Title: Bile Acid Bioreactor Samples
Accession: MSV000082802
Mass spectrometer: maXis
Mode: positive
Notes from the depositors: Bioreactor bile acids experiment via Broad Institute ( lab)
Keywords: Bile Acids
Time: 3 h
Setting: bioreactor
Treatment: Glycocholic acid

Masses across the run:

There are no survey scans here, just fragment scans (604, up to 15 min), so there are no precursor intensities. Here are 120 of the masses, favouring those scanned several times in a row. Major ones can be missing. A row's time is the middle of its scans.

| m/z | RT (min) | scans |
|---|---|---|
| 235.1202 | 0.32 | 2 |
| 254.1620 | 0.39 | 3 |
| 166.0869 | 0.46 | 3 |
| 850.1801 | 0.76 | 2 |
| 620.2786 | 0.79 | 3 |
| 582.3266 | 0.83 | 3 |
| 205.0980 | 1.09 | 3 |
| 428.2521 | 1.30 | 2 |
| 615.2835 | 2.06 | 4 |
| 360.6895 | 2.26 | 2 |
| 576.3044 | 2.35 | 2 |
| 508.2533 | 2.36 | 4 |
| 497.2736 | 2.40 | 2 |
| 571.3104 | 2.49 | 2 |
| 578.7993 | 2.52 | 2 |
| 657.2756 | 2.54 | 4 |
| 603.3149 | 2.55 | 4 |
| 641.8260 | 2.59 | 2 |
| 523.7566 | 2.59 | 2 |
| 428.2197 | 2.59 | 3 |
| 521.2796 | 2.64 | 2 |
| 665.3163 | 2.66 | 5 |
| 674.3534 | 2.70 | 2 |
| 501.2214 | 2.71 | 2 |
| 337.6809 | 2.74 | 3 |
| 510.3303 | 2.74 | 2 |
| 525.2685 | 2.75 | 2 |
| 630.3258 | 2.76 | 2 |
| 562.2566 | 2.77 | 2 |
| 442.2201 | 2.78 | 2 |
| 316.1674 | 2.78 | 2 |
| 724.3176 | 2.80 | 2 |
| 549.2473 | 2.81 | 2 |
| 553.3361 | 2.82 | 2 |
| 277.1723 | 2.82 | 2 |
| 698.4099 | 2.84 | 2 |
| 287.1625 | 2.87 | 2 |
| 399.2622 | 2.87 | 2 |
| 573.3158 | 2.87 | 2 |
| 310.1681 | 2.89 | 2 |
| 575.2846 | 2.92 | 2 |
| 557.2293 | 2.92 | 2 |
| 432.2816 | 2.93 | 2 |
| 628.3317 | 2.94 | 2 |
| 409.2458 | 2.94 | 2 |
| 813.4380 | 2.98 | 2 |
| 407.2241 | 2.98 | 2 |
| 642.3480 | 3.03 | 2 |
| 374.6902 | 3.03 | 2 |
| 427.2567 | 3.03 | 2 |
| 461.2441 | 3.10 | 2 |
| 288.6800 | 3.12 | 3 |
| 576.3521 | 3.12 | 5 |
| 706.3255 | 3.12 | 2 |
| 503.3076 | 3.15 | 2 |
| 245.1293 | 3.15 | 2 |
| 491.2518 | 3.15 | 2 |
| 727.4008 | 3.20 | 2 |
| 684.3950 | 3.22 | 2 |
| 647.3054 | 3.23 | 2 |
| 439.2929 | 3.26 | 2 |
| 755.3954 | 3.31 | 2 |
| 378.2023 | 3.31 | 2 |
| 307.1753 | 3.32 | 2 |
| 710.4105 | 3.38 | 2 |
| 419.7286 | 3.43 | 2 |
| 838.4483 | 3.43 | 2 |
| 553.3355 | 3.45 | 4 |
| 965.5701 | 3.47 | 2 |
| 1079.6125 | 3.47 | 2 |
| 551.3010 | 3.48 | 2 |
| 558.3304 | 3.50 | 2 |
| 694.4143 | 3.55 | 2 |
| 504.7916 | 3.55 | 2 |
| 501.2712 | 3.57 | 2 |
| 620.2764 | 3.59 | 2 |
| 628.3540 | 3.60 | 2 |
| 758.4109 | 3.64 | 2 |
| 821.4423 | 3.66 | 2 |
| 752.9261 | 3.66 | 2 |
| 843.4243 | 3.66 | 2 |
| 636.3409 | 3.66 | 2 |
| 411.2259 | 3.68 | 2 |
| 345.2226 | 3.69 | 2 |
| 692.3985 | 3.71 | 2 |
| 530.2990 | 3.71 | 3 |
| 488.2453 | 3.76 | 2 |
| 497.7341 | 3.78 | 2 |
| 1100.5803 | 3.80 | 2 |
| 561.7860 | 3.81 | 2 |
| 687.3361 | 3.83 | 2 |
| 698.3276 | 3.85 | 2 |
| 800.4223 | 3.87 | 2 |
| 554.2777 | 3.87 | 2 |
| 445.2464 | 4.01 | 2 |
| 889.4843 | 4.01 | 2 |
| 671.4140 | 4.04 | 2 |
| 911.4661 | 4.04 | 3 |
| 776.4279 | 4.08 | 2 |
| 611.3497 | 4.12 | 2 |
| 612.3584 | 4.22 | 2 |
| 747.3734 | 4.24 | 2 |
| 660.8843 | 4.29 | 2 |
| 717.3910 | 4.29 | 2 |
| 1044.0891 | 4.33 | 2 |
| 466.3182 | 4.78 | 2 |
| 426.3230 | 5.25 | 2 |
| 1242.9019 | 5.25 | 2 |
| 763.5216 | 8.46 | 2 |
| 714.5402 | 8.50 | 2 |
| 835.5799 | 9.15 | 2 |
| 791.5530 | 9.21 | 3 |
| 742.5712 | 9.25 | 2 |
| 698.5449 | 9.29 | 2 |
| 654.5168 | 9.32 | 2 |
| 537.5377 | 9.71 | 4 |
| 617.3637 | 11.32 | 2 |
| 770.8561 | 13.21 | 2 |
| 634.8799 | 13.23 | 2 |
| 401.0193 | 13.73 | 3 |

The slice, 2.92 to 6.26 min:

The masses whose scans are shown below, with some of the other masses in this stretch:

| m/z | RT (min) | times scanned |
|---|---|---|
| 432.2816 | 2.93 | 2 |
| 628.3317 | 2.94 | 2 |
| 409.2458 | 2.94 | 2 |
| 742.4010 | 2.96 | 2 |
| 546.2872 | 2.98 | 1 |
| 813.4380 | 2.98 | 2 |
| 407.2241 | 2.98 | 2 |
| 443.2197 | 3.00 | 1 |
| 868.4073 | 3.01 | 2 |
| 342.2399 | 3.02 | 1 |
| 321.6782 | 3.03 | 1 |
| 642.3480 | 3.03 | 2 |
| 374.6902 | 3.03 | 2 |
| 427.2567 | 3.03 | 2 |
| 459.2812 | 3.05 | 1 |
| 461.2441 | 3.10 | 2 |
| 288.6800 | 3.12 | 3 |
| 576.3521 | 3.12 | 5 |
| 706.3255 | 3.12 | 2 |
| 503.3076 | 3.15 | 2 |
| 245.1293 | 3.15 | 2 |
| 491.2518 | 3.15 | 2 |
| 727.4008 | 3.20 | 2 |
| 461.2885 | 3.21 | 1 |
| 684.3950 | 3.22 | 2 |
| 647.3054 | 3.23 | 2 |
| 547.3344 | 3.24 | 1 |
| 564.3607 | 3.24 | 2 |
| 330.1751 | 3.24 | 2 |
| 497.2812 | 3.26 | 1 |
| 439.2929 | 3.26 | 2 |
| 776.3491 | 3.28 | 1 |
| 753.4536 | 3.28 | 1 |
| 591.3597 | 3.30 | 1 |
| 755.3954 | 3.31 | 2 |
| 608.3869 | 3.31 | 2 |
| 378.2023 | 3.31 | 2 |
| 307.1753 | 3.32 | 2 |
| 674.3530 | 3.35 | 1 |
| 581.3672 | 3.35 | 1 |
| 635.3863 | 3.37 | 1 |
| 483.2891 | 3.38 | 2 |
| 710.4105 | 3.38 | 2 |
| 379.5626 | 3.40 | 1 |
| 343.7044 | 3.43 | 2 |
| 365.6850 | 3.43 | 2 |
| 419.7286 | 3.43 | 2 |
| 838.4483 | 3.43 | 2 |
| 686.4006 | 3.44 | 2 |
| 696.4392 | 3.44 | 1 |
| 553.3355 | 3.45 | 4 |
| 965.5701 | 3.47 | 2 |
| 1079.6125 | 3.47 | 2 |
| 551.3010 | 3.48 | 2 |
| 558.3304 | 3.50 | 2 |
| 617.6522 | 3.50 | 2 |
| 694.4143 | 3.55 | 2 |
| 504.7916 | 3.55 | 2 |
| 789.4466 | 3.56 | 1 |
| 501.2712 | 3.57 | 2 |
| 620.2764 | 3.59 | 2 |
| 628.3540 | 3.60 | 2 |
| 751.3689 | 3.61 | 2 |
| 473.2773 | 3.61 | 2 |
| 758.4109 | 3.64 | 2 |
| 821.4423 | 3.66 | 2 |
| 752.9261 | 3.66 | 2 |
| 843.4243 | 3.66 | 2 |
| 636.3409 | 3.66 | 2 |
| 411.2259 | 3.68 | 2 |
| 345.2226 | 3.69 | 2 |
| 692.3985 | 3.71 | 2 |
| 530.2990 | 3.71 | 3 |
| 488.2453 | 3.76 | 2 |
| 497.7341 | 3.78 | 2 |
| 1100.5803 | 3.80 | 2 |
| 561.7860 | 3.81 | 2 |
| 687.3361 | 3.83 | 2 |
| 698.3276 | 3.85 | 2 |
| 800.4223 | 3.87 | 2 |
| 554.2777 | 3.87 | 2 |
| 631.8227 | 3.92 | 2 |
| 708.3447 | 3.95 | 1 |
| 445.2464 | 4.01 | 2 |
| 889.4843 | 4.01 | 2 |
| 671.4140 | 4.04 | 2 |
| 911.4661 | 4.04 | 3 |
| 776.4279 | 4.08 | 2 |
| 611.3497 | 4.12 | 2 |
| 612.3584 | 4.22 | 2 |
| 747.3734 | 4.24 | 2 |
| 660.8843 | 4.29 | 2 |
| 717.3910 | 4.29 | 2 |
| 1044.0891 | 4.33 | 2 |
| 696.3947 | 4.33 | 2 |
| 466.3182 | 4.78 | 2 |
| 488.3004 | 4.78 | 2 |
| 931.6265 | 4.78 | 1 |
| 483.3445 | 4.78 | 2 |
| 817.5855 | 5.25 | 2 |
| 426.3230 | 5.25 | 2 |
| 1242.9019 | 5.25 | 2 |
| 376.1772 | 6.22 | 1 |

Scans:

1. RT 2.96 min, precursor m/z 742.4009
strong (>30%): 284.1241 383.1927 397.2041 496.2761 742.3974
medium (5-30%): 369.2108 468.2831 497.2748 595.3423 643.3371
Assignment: Tentatively CCC(C)C(NC(=O)C(CCC(=O)O)NC(=O)CNC(=O)C1CCCN1C(=O)C(N)C(C)C)C(=O)NC(C(=O)NC(CCC(=O)O)C(=O)O)C(C)C or a related isomer (C33H55N7O12, [M+H]+). Estimated probability 0.61.
Annotated peaks:
m/z 742.3974 C33H56N7O12+ (precursor)
m/z 497.2748 C26H41O9+
m/z 468.2831 C22H38N5O6+
m/z 284.1241 C12H18N3O5+

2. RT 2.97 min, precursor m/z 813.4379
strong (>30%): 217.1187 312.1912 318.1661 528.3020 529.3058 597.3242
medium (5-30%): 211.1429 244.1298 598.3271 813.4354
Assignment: C36H61N8O13+; most likely C36H60N8O13 as [M+H]+. No structure assigned. Estimated probability 0.81.
Annotated peaks:
m/z 813.4354 C36H61N8O13+ (precursor)
m/z 318.1661 C13H24N3O6+
m/z 312.1912 C15H26N3O4+
m/z 217.1187 C9H17N2O4+
m/z 211.1429 C9H17N5O+•

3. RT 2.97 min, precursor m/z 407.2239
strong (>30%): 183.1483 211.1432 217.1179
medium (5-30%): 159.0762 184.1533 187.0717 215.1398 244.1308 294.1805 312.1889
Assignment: Low-mass fragments fit 159.0762 C6H11N2O3+.

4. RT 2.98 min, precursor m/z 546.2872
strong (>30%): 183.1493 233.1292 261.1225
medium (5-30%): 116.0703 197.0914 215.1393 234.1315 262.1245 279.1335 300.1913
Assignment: Low-mass fragments fit 116.0703 C5H10NO2+.

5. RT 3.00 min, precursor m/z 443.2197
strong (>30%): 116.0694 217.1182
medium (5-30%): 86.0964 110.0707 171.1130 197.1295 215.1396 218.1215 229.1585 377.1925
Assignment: Low-mass fragments fit 171.1130 C8H15N2O2+, 110.0707 C5H8N3+, 86.0964 C5H12N+.

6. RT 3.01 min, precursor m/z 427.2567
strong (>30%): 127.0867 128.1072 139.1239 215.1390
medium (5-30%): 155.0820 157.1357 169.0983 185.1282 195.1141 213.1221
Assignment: C20H35N4O6+; most likely C20H34N4O6 as [M+H]+. No structure assigned. This scan alone may not settle the call. Estimated probability 0.76.
Annotated peaks:
m/z 215.1390 C10H19N2O3+
m/z 185.1282 C9H17N2O2+
m/z 169.0983 C8H13N2O2+
m/z 155.0820 C7H11N2O2+
m/z 139.1239 C8H15N2+
m/z 128.1072 C7H14NO+
m/z 127.0867 C6H11N2O+

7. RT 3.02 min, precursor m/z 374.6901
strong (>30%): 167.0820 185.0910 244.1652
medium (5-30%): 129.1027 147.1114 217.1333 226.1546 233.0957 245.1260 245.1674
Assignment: Low-mass fragments fit 167.0820 C8H11N2O2+, 129.1027 C6H13N2O+.

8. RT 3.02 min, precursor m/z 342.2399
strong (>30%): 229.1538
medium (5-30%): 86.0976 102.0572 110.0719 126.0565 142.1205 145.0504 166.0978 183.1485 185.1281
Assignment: Tentatively diprotin A, CCC(C)C(N)C(=O)N1CCCC1C(=O)NC(C(=O)O)C(C)CC or a related isomer (C17H31N3O4, [M+H]+). Estimated probability 0.61.
Structure candidates for C17H31N3O4 [M+H]+, most likely first:
diprotin A, CCC(C)C(N)C(=O)N1CCCC1C(=O)NC(C(=O)O)C(C)CC: 44%
Leu-Pro-Ile, CCC(C)C(NC(=O)C1CCCN1C(=O)C(N)CC(C)C)C(=O)O: 6%
CCC(C)C(N)C(=O)N1CCC(C(=O)NC(C(=O)O)C(C)C)CC1: 5%
Ile-Pro-Leu, CCC(C)C(N)C(=O)N1CCCC1C(=O)NC(CC(C)C)C(=O)O: 5%
none of these: 40%
Annotated peaks:
m/z 229.1538 C11H21N2O3+
m/z 185.1281 C9H17N2O2+
m/z 183.1485 C10H19N2O+
m/z 166.0978 C8H12N3O+
m/z 145.0504 C6H9O4+
m/z 110.0719 C5H8N3+

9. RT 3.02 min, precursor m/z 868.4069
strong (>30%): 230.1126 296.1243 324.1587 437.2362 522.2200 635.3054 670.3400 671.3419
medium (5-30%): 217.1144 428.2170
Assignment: Tentative composition C37H58N9O15+. Estimated probability 0.79.
Annotated peaks:
m/z 671.3419 C33H47N6O9+
m/z 437.2362 C16H33N6O8+
m/z 324.1587 C20H22NO3+
m/z 296.1243 C13H18N3O5+
m/z 230.1126 C7H14N6O3+•

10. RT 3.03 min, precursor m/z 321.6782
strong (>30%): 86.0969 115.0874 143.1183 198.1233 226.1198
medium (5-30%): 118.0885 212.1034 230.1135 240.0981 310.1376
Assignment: Low-mass fragments fit 86.0969 C5H12N+.

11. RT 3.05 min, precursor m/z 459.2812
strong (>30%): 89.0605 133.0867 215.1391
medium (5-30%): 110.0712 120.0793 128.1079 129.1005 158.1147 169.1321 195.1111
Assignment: Low-mass fragments fit 110.0712 C5H8N3+.

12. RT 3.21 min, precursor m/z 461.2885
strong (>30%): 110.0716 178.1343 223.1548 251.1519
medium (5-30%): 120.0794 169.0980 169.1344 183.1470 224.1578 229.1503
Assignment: Tentative composition C23H37N6O4+. Estimated probability 0.53.
Annotated peaks:
m/z 251.1519 C14H21NO3+•
m/z 223.1548 C11H19N4O+
m/z 178.1343 C10H16N3+
m/z 169.1344 C9H17N2O+
m/z 169.0980 C8H13N2O2+
m/z 110.0716 C5H8N3+

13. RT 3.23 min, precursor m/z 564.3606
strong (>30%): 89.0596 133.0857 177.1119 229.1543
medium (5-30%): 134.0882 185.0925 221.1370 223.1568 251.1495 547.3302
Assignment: Best structure, with high confidence: dodecaethylene glycol, OCCOCCOCCOCCOCCOCCOCCOCCOCCOCCOCCOCCO (C24H50O13, [M+NH4]+). Estimated probability 0.91. Likely class: Organooxygen compounds.
Structure candidates for C24H50O13 [M+NH4]+, most likely first:
dodecaethylene glycol, OCCOCCOCCOCCOCCOCCOCCOCCOCCOCCOCCOCCO: 91%
none of these: 9%
Annotated peaks:
m/z 251.1495 C11H23O6+ (piece *COCCOCCOCCOCCOCCO)
m/z 177.1119 C8H17O4+ (piece *CCOCCOCCOCCO)
m/z 133.0857 C6H13O3+ (piece *CCOCCOCCO)
m/z 89.0596 C4H9O2+ (piece *CCOCCO)

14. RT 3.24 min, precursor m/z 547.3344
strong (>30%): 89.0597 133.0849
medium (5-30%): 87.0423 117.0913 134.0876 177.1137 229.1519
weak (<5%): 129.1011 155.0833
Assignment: Appears at about the same time as scan 13, and together they fit one molecule, C24H50O13, as [M+NH4]+ there and [M+H]+ here. So this ion is probably C24H51O13+.

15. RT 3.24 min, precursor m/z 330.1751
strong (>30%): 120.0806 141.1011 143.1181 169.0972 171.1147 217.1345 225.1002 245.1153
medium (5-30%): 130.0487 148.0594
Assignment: Low-mass fragments fit 143.1181 C7H15N2O+, 120.0806 C8H10N+.

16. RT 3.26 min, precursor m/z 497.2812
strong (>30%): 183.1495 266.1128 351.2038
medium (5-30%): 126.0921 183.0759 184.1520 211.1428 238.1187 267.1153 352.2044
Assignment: C23H38N5O7+; most likely C23H37N5O7 as [M+H]+. No structure assigned. Estimated probability 0.90. Likely class: Polypeptides. The selected precursor is its M+1 isotope peak.

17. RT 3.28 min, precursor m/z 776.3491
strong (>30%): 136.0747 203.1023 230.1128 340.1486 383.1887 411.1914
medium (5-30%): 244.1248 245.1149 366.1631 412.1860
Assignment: C35H50N7O13+; most likely C35H49N7O13 as [M+H]+. No structure assigned. Estimated probability 0.87. Likely class: Polypeptides. This scan alone may not settle the call.
Annotated peaks:
m/z 412.1860 C22H26N3O5+
m/z 383.1887 C12H27N6O8+
m/z 366.1631 C12H24N5O8+
m/z 245.1149 C11H13N6O+
m/z 230.1128 C9H16N3O4+
m/z 203.1023 C8H15N2O4+
m/z 136.0747 C6H8N4+•

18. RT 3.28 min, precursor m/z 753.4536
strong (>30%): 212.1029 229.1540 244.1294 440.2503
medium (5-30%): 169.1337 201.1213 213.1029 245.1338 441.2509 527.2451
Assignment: C35H61N8O10+; most likely C35H60N8O10 as [M+H]+. No structure assigned. Estimated probability 0.87. Likely class: Polypeptides.
Annotated peaks:
m/z 527.2451 C22H35N6O9+
m/z 244.1294 C10H18N3O4+
m/z 229.1540 C11H21N2O3+
m/z 213.1029 C13H13N2O+
m/z 212.1029 C9H14N3O3+
m/z 169.1337 C9H17N2O+

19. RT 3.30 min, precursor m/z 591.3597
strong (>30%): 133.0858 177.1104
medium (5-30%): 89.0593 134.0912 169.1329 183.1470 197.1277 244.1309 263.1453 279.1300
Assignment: [M+H]+ of C26H54O14, probably HO-PEG13-OH, OCCOCCOCCOCCOCCOCCOCCOCCOCCOCCOCCOCCOCCO. Estimated probability 0.84.
Structure candidates for C26H54O14 [M+H]+, most likely first:
HO-PEG13-OH, OCCOCCOCCOCCOCCOCCOCCOCCOCCOCCOCCOCCOCCO: 84%
none of these: 16%
Annotated peaks:
m/z 133.0858 C6H13O3+ (piece *CCOCCOCCO)
m/z 89.0593 C4H9O2+ (piece *CCOCCO)

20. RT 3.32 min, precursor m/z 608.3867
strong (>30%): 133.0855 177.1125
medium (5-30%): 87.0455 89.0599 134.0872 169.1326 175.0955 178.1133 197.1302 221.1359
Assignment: Elutes with scan 19, and together they fit one molecule, C26H54O14, as [M+H]+ there and [M+NH4]+ here. [M+NH4]+ of C26H54O14, probably HO-PEG13-OH, OCCOCCOCCOCCOCCOCCOCCOCCOCCOCCOCCOCCOCCO. This scan alone may not settle the call. Estimated probability 0.78.
Structure candidates for C26H54O14 [M+NH4]+, most likely first:
HO-PEG13-OH, OCCOCCOCCOCCOCCOCCOCCOCCOCCOCCOCCOCCOCCO: 78%
none of these: 22%
Annotated peaks:
m/z 177.1125 C8H17O4+ (piece *CCOCCOCCOCCO)
m/z 133.0855 C6H13O3+ (piece *CCOCCOCCO)
m/z 89.0599 C4H9O2+ (piece *CCOCCO)

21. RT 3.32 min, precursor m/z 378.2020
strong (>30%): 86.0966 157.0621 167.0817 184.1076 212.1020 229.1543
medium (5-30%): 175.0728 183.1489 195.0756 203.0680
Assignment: Likely magnesium adduct ion: MgC18H30N2O5+. Estimated probability 0.60.

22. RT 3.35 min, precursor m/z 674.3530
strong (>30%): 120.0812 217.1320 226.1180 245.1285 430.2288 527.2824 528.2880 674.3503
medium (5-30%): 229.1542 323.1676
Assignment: [M+H]+ of C32H47N7O9; probably CC(C)C(NC(=O)C(CO)NC(=O)C(CCC(N)=O)NC(=O)C1CCCN1C(=O)C1CCCN1C(=O)C(N)Cc1ccccc1)C(=O)O or a near isomer. Estimated probability 0.71. Likely class: Polypeptides.
Annotated peaks:
m/z 674.3503 C32H48N7O9+ (precursor)
m/z 527.2824 C23H39N6O8+
m/z 430.2288 C18H32N5O7+
m/z 323.1676 C10H23N6O6+
m/z 245.1285 C14H17N2O2+
m/z 229.1542 C11H21N2O3+
m/z 226.1180 C10H16N3O3+
m/z 120.0812 C8H10N+

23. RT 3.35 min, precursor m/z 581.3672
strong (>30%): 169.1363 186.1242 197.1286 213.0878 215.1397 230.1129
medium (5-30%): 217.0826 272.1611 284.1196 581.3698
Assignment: Tentatively CC(C)CC(NC(=O)C(NC(=O)C1CCCN1)C(C)C)C(=O)NCC(=O)N1CCCC1C(=O)NC(C(=O)O)C(C)C or a related isomer (C28H48N6O7, [M+H]+). Estimated probability 0.50.
Structure candidates for C28H48N6O7 [M+H]+, most likely first:
CC(C)CC(NC(=O)C(NC(=O)C1CCCN1)C(C)C)C(=O)NCC(=O)N1CCCC1C(=O)NC(C(=O)O)C(C)C: 41%
none of these: 59%
Annotated peaks:
m/z 581.3698 C28H49N6O7+ (precursor)
m/z 284.1196 C7H18N5O7+
m/z 272.1611 C12H22N3O4+
m/z 230.1129 C9H16N3O4+
m/z 215.1397 C10H19N2O3+
m/z 197.1286 C10H17N2O2+
m/z 186.1242 C8H16N3O2+

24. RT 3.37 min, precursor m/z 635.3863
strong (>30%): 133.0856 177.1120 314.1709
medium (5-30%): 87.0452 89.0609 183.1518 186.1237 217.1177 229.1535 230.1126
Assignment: [M+H]+ of C28H58O15, probably HO-PEG14-OH, OCCOCCOCCOCCOCCOCCOCCOCCOCCOCCOCCOCCOCCOCCO. This scan alone may not settle the call. Estimated probability 0.79.
Structure candidates for C28H58O15 [M+H]+, most likely first:
HO-PEG14-OH, OCCOCCOCCOCCOCCOCCOCCOCCOCCOCCOCCOCCOCCOCCO: 79%
none of these: 21%
Annotated peaks:
m/z 177.1120 C8H17O4+ (piece *CCOCCOCCOCCO)
m/z 133.0856 C6H13O3+ (piece *CCOCCOCCO)

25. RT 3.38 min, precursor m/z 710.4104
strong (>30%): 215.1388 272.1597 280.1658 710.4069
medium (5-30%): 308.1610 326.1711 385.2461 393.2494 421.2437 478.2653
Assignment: Tentatively CC(C)CC(NC(=O)C(NC(=O)C1CCCN1C(=O)C(N)CCC(=O)O)C(C)C)C(=O)NCC(=O)N1CCCC1C(=O)NC(C(=O)O)C(C)C or a related isomer (C33H55N7O10, [M+H]+). Estimated probability 0.66. Likely class: Polypeptides.
Annotated peaks:
m/z 710.4069 C33H56N7O10+ (precursor)
m/z 326.1711 C15H24N3O5+
m/z 280.1658 C14H22N3O3+
m/z 215.1388 C10H19N2O3+

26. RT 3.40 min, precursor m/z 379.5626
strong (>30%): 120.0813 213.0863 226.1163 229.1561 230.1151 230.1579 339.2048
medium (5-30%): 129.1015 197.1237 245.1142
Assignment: Low-mass fragments fit 120.0813 C8H10N+.

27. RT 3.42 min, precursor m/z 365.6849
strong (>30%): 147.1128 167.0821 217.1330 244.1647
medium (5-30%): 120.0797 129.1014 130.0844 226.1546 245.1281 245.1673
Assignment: Low-mass fragments fit 147.1128 C6H15N2O2+.

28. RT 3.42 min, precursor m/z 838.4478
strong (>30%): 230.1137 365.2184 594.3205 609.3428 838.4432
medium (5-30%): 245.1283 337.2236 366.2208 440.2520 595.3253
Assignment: Tentatively CCC(C)C(NC(=O)C1CCCN1C(=O)CNC(=O)C1CCCN1C(=O)C(Cc1ccccc1)NC(=O)C1CCCN1)C(=O)N1CCCC1C(=O)NC(CC(N)=O)C(=O)O or a related isomer (C41H59N9O10, [M+H]+). Estimated probability 0.51. Likely class: Peptidomimetics.
Annotated peaks:
m/z 838.4432 C41H60N9O10+ (precursor)
m/z 245.1283 C14H17N2O2+
m/z 230.1137 C9H16N3O4+

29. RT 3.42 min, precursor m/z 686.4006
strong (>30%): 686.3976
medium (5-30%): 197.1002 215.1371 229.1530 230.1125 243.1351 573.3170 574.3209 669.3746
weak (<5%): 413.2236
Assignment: Tentatively CCC(C)C(NC(=O)C1CCCN1C(=O)C(Cc1ccccc1)NC(=O)C1CCCN1C(=O)CNC(=O)C(N)CCCNC(=N)N)C(=O)O or a related isomer (C33H51N9O7, [M+H]+). Estimated probability 0.65. Likely class: Polypeptides. This scan alone may not settle the call.
Annotated peaks:
m/z 686.3976 C33H52N9O7+ (precursor)
m/z 669.3746 C33H49N8O7+ loss of NH3
m/z 243.1351 C12H15N6+
m/z 230.1125 C7H14N6O3+•

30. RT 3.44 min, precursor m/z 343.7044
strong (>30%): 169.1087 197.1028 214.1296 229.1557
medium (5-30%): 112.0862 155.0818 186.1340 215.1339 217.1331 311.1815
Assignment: Unknown.

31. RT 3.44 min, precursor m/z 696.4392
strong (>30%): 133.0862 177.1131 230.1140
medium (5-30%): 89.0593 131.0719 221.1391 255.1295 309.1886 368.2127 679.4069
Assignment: [M+NH4]+ of C30H62O16, probably HO-PEG15-OH, OCCOCCOCCOCCOCCOCCOCCOCCOCCOCCOCCOCCOCCOCCOCCO. Estimated probability 0.70. Likely class: Organooxygen compounds.
Structure candidates for C30H62O16 [M+NH4]+, most likely first:
HO-PEG15-OH, OCCOCCOCCOCCOCCOCCOCCOCCOCCOCCOCCOCCOCCOCCOCCO: 70%
none of these: 30%
Annotated peaks:
m/z 368.2127 C27H28O+•
m/z 221.1391 C10H21O5+ (piece *CCOCCOCCOCCOCCO)
m/z 177.1131 C8H17O4+ (piece *CCOCCOCCOCCO)
m/z 133.0862 C6H13O3+ (piece *CCOCCOCCO)
m/z 89.0593 C4H9O2+ (piece *CCOCCO)

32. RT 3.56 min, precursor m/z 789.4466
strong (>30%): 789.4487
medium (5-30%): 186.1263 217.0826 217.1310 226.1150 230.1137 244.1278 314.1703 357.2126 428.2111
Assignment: Tentative composition C34H70NaO18+. Another ion of the same compound would help confirm this.

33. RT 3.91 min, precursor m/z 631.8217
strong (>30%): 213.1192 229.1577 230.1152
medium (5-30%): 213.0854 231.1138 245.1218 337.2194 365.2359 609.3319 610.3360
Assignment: Not annotated.

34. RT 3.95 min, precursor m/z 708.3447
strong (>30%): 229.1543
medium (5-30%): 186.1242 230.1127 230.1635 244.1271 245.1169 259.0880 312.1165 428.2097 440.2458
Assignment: Ion C38H43FN9O4+; neutral C38H42FN9O4, RDBE 22; structure open.
Annotated peaks:
m/z 312.1165 C9H14N9O4+
m/z 259.0880 C14H12FN2O2+
m/z 245.1169 C15H17O3+
m/z 186.1242 C8H16N3O2+

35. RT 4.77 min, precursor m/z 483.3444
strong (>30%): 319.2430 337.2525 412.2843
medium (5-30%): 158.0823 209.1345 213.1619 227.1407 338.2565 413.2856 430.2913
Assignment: [M+NH4]+ of C26H43NO6. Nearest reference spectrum glycocholic acid, CC(CCC(=O)NCC(=O)O)C1CCC2C3C(O)CC4CC(O)CCC4(C)C3CC(O)C12C; the fit is partial, so an isomer is as likely. Class: Lipids and lipid-like molecules > Steroids and steroid derivatives.
Annotated peaks:
m/z 412.2843 C26H38NO3+
m/z 337.2525 C24H33O+
m/z 319.2430 C24H31+
m/z 158.0823 C7H12NO3+

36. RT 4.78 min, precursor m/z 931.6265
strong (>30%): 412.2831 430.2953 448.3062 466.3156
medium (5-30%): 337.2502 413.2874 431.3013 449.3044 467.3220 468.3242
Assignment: Comes out with scan 35, and the two masses fit one molecule, C26H43NO6, as [M+NH4]+ there and [2M+H]+ here. That would make the ion C52H87N2O12+.
Annotated peaks:
m/z 466.3156 C26H44NO6+
m/z 449.3044 C30H41O3+
m/z 448.3062 C26H42NO5+
m/z 430.2953 C26H40NO4+
m/z 412.2831 C23H40O6+•

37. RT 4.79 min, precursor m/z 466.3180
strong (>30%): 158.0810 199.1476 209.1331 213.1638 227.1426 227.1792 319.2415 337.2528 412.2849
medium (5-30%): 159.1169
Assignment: Elutes with scan 35, and together they fit one molecule, C26H43NO6, as [M+NH4]+ there and [M+H]+ here. Neutral formula C26H43NO6 ([M+H]+); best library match glycocholic acid, SMILES CC(CCC(=O)NCC(=O)O)C1CCC2C3C(O)CC4CC(O)CCC4(C)C3CC(O)C12C. (Lipids and lipid-like molecules / Steroids and steroid derivatives).
Annotated peaks:
m/z 412.2849 C26H38NO3+ loss of 3 H2O
m/z 337.2528 C24H33O+
m/z 319.2415 C24H31+
m/z 227.1792 C17H23+
m/z 227.1426 C16H19O+
m/z 213.1638 C16H21+
m/z 209.1331 C16H17+
m/z 199.1476 C15H19+
m/z 159.1169 C12H15+
m/z 158.0810 C7H12NO3+ (piece *C(C)CCC(=O)NCC(=O)O)

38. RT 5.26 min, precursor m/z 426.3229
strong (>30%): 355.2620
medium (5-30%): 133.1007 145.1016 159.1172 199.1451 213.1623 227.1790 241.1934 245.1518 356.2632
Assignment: C24H44NO5+; most likely C24H40O5 as [M+NH4]+. No structure assigned. Estimated probability 0.76. Likely class: Steroids and steroid derivatives. This scan alone may not settle the call.
Structure candidates for C24H40O5 [M+NH4]+, most likely first:
3a,7a,14a-(OH)3-5b-cholanic acid, CC(CCC(=O)O)C1CCC2(O)C3C(O)CC4CC(O)CCC4(C)C3CCC12C: 4%
avicholic acid, CC(CCC(=O)O)C1C(O)CC2C3C(O)CC4CC(O)CCC4(C)C3CCC21C: 3%
Cygnocholic acid, CC(CCC(=O)O)C1CC(O)C2C3C(O)CC4CC(O)CCC4(C)C3CCC12C: 3%
none of these: 90%
Annotated peaks:
m/z 355.2620 C24H35O2+
m/z 227.1790 C17H23+
m/z 159.1172 C12H15+
m/z 145.1016 C11H13+
m/z 133.1007 C10H13+

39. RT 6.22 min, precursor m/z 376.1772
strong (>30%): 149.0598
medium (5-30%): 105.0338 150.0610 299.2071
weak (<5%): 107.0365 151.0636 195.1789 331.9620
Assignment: Best structure, with high confidence: Triethylene glycol dibenzoate, O=C(OCCOCCOCCOC(=O)c1ccccc1)c1ccccc1 (C20H22O6, [M+NH4]+). Estimated probability 0.96. Likely class: Benzene and substituted derivatives.
Structure candidates for C20H22O6 [M+NH4]+, most likely first:
Triethylene glycol dibenzoate, O=C(OCCOCCOCCOC(=O)c1ccccc1)c1ccccc1: 96%
none of these: 4%
Annotated peaks:
m/z 149.0598 C9H9O2+ (piece *CCOC(=O)c1ccccc1)
m/z 105.0338 C7H5O+ benzoyl

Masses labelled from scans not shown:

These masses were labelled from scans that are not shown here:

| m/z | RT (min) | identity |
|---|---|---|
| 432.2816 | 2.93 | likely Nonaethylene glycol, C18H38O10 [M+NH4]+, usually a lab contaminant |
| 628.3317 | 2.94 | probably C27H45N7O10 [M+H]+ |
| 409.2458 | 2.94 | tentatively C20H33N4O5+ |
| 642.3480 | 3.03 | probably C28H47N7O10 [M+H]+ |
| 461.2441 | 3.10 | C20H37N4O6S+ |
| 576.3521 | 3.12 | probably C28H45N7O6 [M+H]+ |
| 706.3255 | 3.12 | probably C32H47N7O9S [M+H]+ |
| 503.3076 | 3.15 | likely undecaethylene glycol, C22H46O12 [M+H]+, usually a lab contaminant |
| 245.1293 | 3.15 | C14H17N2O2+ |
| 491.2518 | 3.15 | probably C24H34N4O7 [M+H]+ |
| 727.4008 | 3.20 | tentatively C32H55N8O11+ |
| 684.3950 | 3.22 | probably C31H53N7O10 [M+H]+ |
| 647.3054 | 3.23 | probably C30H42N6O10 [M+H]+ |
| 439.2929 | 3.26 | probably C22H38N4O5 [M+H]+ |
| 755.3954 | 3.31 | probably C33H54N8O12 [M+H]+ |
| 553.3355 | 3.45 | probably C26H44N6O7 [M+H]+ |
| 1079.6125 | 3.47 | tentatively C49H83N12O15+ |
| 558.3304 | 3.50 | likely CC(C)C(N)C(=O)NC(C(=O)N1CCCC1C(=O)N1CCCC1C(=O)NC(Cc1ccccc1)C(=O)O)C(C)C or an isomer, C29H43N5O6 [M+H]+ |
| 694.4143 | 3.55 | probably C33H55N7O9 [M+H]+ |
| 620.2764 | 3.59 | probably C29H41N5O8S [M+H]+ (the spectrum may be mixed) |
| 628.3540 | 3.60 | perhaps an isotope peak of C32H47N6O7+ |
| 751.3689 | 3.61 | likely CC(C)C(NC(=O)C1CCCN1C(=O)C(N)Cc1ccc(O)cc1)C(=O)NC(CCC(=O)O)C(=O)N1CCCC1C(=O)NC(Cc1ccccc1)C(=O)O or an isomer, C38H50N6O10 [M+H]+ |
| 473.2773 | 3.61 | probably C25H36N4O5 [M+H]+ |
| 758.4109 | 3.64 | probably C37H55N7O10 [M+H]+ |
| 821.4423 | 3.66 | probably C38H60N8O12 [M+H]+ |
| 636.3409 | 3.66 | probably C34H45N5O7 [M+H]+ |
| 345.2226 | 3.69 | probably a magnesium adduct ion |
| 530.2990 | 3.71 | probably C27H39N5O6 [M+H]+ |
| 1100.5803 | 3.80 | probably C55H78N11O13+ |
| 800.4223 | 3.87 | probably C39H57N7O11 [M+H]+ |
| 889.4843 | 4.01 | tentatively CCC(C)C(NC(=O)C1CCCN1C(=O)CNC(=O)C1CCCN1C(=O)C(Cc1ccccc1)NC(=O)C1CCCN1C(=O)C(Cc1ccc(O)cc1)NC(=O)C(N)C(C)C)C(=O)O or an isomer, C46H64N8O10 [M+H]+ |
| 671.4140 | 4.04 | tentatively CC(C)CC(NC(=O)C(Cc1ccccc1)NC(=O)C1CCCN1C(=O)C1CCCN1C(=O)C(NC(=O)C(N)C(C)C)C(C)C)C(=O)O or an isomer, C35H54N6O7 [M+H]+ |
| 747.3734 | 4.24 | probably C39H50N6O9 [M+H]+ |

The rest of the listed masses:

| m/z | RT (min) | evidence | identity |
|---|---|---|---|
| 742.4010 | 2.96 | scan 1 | tentatively CCC(C)C(NC(=O)C(CCC(=O)O)NC(=O)CNC(=O)C1CCCN1C(=O)C(N)C(C)C)C(=O)NC(C(=O)NC(CCC(=O)O)C(=O)O)C(C)C or an isomer, C33H55N7O12 [M+H]+ |
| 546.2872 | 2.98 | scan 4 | no label |
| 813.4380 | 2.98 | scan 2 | probably C36H60N8O13 [M+H]+ |
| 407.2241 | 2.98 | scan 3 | no label |
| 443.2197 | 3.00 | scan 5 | no label |
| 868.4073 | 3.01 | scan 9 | tentatively C37H58N9O15+ |
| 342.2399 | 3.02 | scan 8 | tentatively diprotin A or an isomer, C17H31N3O4 [M+H]+ |
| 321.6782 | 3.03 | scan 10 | no label |
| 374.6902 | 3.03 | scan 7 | no label |
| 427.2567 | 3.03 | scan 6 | probably C20H34N4O6 [M+H]+ |
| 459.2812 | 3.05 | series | likely a PEG-type polymer or detergent, one of a series 44.026 Da apart in neutral mass |
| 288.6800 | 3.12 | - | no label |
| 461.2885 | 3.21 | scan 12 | tentatively C23H37N6O4+ |
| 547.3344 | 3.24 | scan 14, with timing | probably [M+H]+ of the molecule that gives 564.3607 (dodecaethylene glycol), usually a lab contaminant |
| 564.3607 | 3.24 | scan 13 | dodecaethylene glycol, C24H50O13 [M+NH4]+, usually a lab contaminant |
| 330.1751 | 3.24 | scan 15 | no label |
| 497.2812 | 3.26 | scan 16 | perhaps an isotope peak of C23H38N5O7+ |
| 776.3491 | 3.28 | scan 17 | probably C35H49N7O13 [M+H]+ |
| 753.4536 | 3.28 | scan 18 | probably C35H60N8O10 [M+H]+ |
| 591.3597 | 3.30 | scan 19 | likely HO-PEG13-OH, C26H54O14 [M+H]+, usually a lab contaminant |
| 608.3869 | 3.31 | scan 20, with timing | probably [M+NH4]+ of the molecule that gives 591.3597 (likely HO-PEG13-OH), usually a lab contaminant |
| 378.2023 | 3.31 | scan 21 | probably a magnesium adduct ion |
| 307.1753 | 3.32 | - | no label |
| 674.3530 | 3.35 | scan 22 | likely CC(C)C(NC(=O)C(CO)NC(=O)C(CCC(N)=O)NC(=O)C1CCCN1C(=O)C1CCCN1C(=O)C(N)Cc1ccccc1)C(=O)O or an isomer, C32H47N7O9 [M+H]+ |
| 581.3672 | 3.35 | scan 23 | tentatively CC(C)CC(NC(=O)C(NC(=O)C1CCCN1)C(C)C)C(=O)NCC(=O)N1CCCC1C(=O)NC(C(=O)O)C(C)C or an isomer, C28H48N6O7 [M+H]+ |
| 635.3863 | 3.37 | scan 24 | likely HO-PEG14-OH, C28H58O15 [M+H]+, usually a lab contaminant |
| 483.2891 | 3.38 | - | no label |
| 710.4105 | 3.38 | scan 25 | tentatively CC(C)CC(NC(=O)C(NC(=O)C1CCCN1C(=O)C(N)CCC(=O)O)C(C)C)C(=O)NCC(=O)N1CCCC1C(=O)NC(C(=O)O)C(C)C or an isomer, C33H55N7O10 [M+H]+ |
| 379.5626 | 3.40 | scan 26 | no label |
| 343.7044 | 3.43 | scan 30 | no label |
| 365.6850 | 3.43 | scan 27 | no label |
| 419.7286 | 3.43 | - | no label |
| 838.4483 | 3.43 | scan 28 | tentatively CCC(C)C(NC(=O)C1CCCN1C(=O)CNC(=O)C1CCCN1C(=O)C(Cc1ccccc1)NC(=O)C1CCCN1)C(=O)N1CCCC1C(=O)NC(CC(N)=O)C(=O)O or an isomer, C41H59N9O10 [M+H]+ |
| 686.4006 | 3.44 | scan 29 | tentatively CCC(C)C(NC(=O)C1CCCN1C(=O)C(Cc1ccccc1)NC(=O)C1CCCN1C(=O)CNC(=O)C(N)CCCNC(=N)N)C(=O)O or an isomer, C33H51N9O7 [M+H]+ |
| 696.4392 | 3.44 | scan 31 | likely HO-PEG15-OH, C30H62O16 [M+NH4]+, usually a lab contaminant |
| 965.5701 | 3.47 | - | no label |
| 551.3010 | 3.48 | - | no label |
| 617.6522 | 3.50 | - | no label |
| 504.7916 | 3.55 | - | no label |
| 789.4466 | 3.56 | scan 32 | tentatively C34H70NaO18+ |
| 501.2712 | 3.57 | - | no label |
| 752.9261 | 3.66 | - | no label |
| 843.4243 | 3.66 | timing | probably [M+Na]+ of the molecule that gives 821.4423 (C38H60N8O12) |
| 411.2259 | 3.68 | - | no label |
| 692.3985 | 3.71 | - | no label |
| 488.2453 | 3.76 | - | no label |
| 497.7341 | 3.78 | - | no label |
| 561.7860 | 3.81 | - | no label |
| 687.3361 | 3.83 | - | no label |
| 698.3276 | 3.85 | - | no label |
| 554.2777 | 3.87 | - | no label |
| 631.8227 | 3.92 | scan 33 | no label |
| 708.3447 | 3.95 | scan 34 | C38H43FN9O4+ |
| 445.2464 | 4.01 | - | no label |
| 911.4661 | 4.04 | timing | probably [M+Na]+ of the molecule that gives 889.4843 (C46H64N8O10) |
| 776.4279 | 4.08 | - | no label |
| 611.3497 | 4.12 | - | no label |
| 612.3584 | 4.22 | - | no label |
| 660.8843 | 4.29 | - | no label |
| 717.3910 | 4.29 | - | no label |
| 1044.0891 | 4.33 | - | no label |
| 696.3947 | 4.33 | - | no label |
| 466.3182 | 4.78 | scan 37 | putatively glycocholic acid, C26H43NO6 [M+H]+ |
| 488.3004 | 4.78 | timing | probably [M+Na]+ of the molecule that gives 466.3182 (putatively glycocholic acid) |
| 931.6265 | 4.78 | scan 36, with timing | probably [2M+H]+ of the molecule that gives 466.3182 (putatively glycocholic acid) |
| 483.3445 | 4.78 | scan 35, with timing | probably [M+NH4]+ of the molecule that gives 466.3182 (putatively glycocholic acid) |
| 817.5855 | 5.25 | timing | probably [2M+H]+ of the molecule that gives 426.3230 (C24H40O5) |
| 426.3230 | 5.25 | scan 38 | probably C24H40O5 [M+NH4]+ |
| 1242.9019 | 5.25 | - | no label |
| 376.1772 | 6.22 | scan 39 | Triethylene glycol dibenzoate, C20H22O6 [M+NH4]+, usually a lab contaminant |

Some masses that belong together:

- At 3.24 min, 2 masses probably come from one molecule, dodecaethylene glycol (C24H50O13), usually a lab contaminant: 564.3607 [M+NH4]+ and 547.3344 [M+H]+.
- At 3.30 min, 2 masses probably come from one molecule, likely HO-PEG13-OH (C26H54O14), usually a lab contaminant: 591.3597 [M+H]+ and 608.3869 [M+NH4]+.
- At 3.66 min, 2 masses probably come from one molecule, C38H60N8O12: 821.4423 [M+H]+ and 843.4243 [M+Na]+.
- At 4.01 min, 2 masses probably come from one molecule, tentatively CCC(C)C(NC(=O)C1CCCN1C(=O)CNC(=O)C1CCCN1C(=O)C(Cc1ccccc1)NC(=O)C1CCCN1C(=O)C(Cc1ccc(O)cc1)NC(=O)C(N)C(C)C)C(=O)O or an isomer (C46H64N8O10): 889.4843 [M+H]+ and 911.4661 [M+Na]+.
- At 4.78 min, 4 masses probably come from one molecule, putatively glycocholic acid (C26H43NO6): 466.3182 [M+H]+, 488.3004 [M+Na]+, 483.3445 [M+NH4]+ and 931.6265 [2M+H]+.
- At 5.25 min, 2 masses probably come from one molecule, C24H40O5: 426.3230 [M+NH4]+ and 817.5855 [2M+H]+.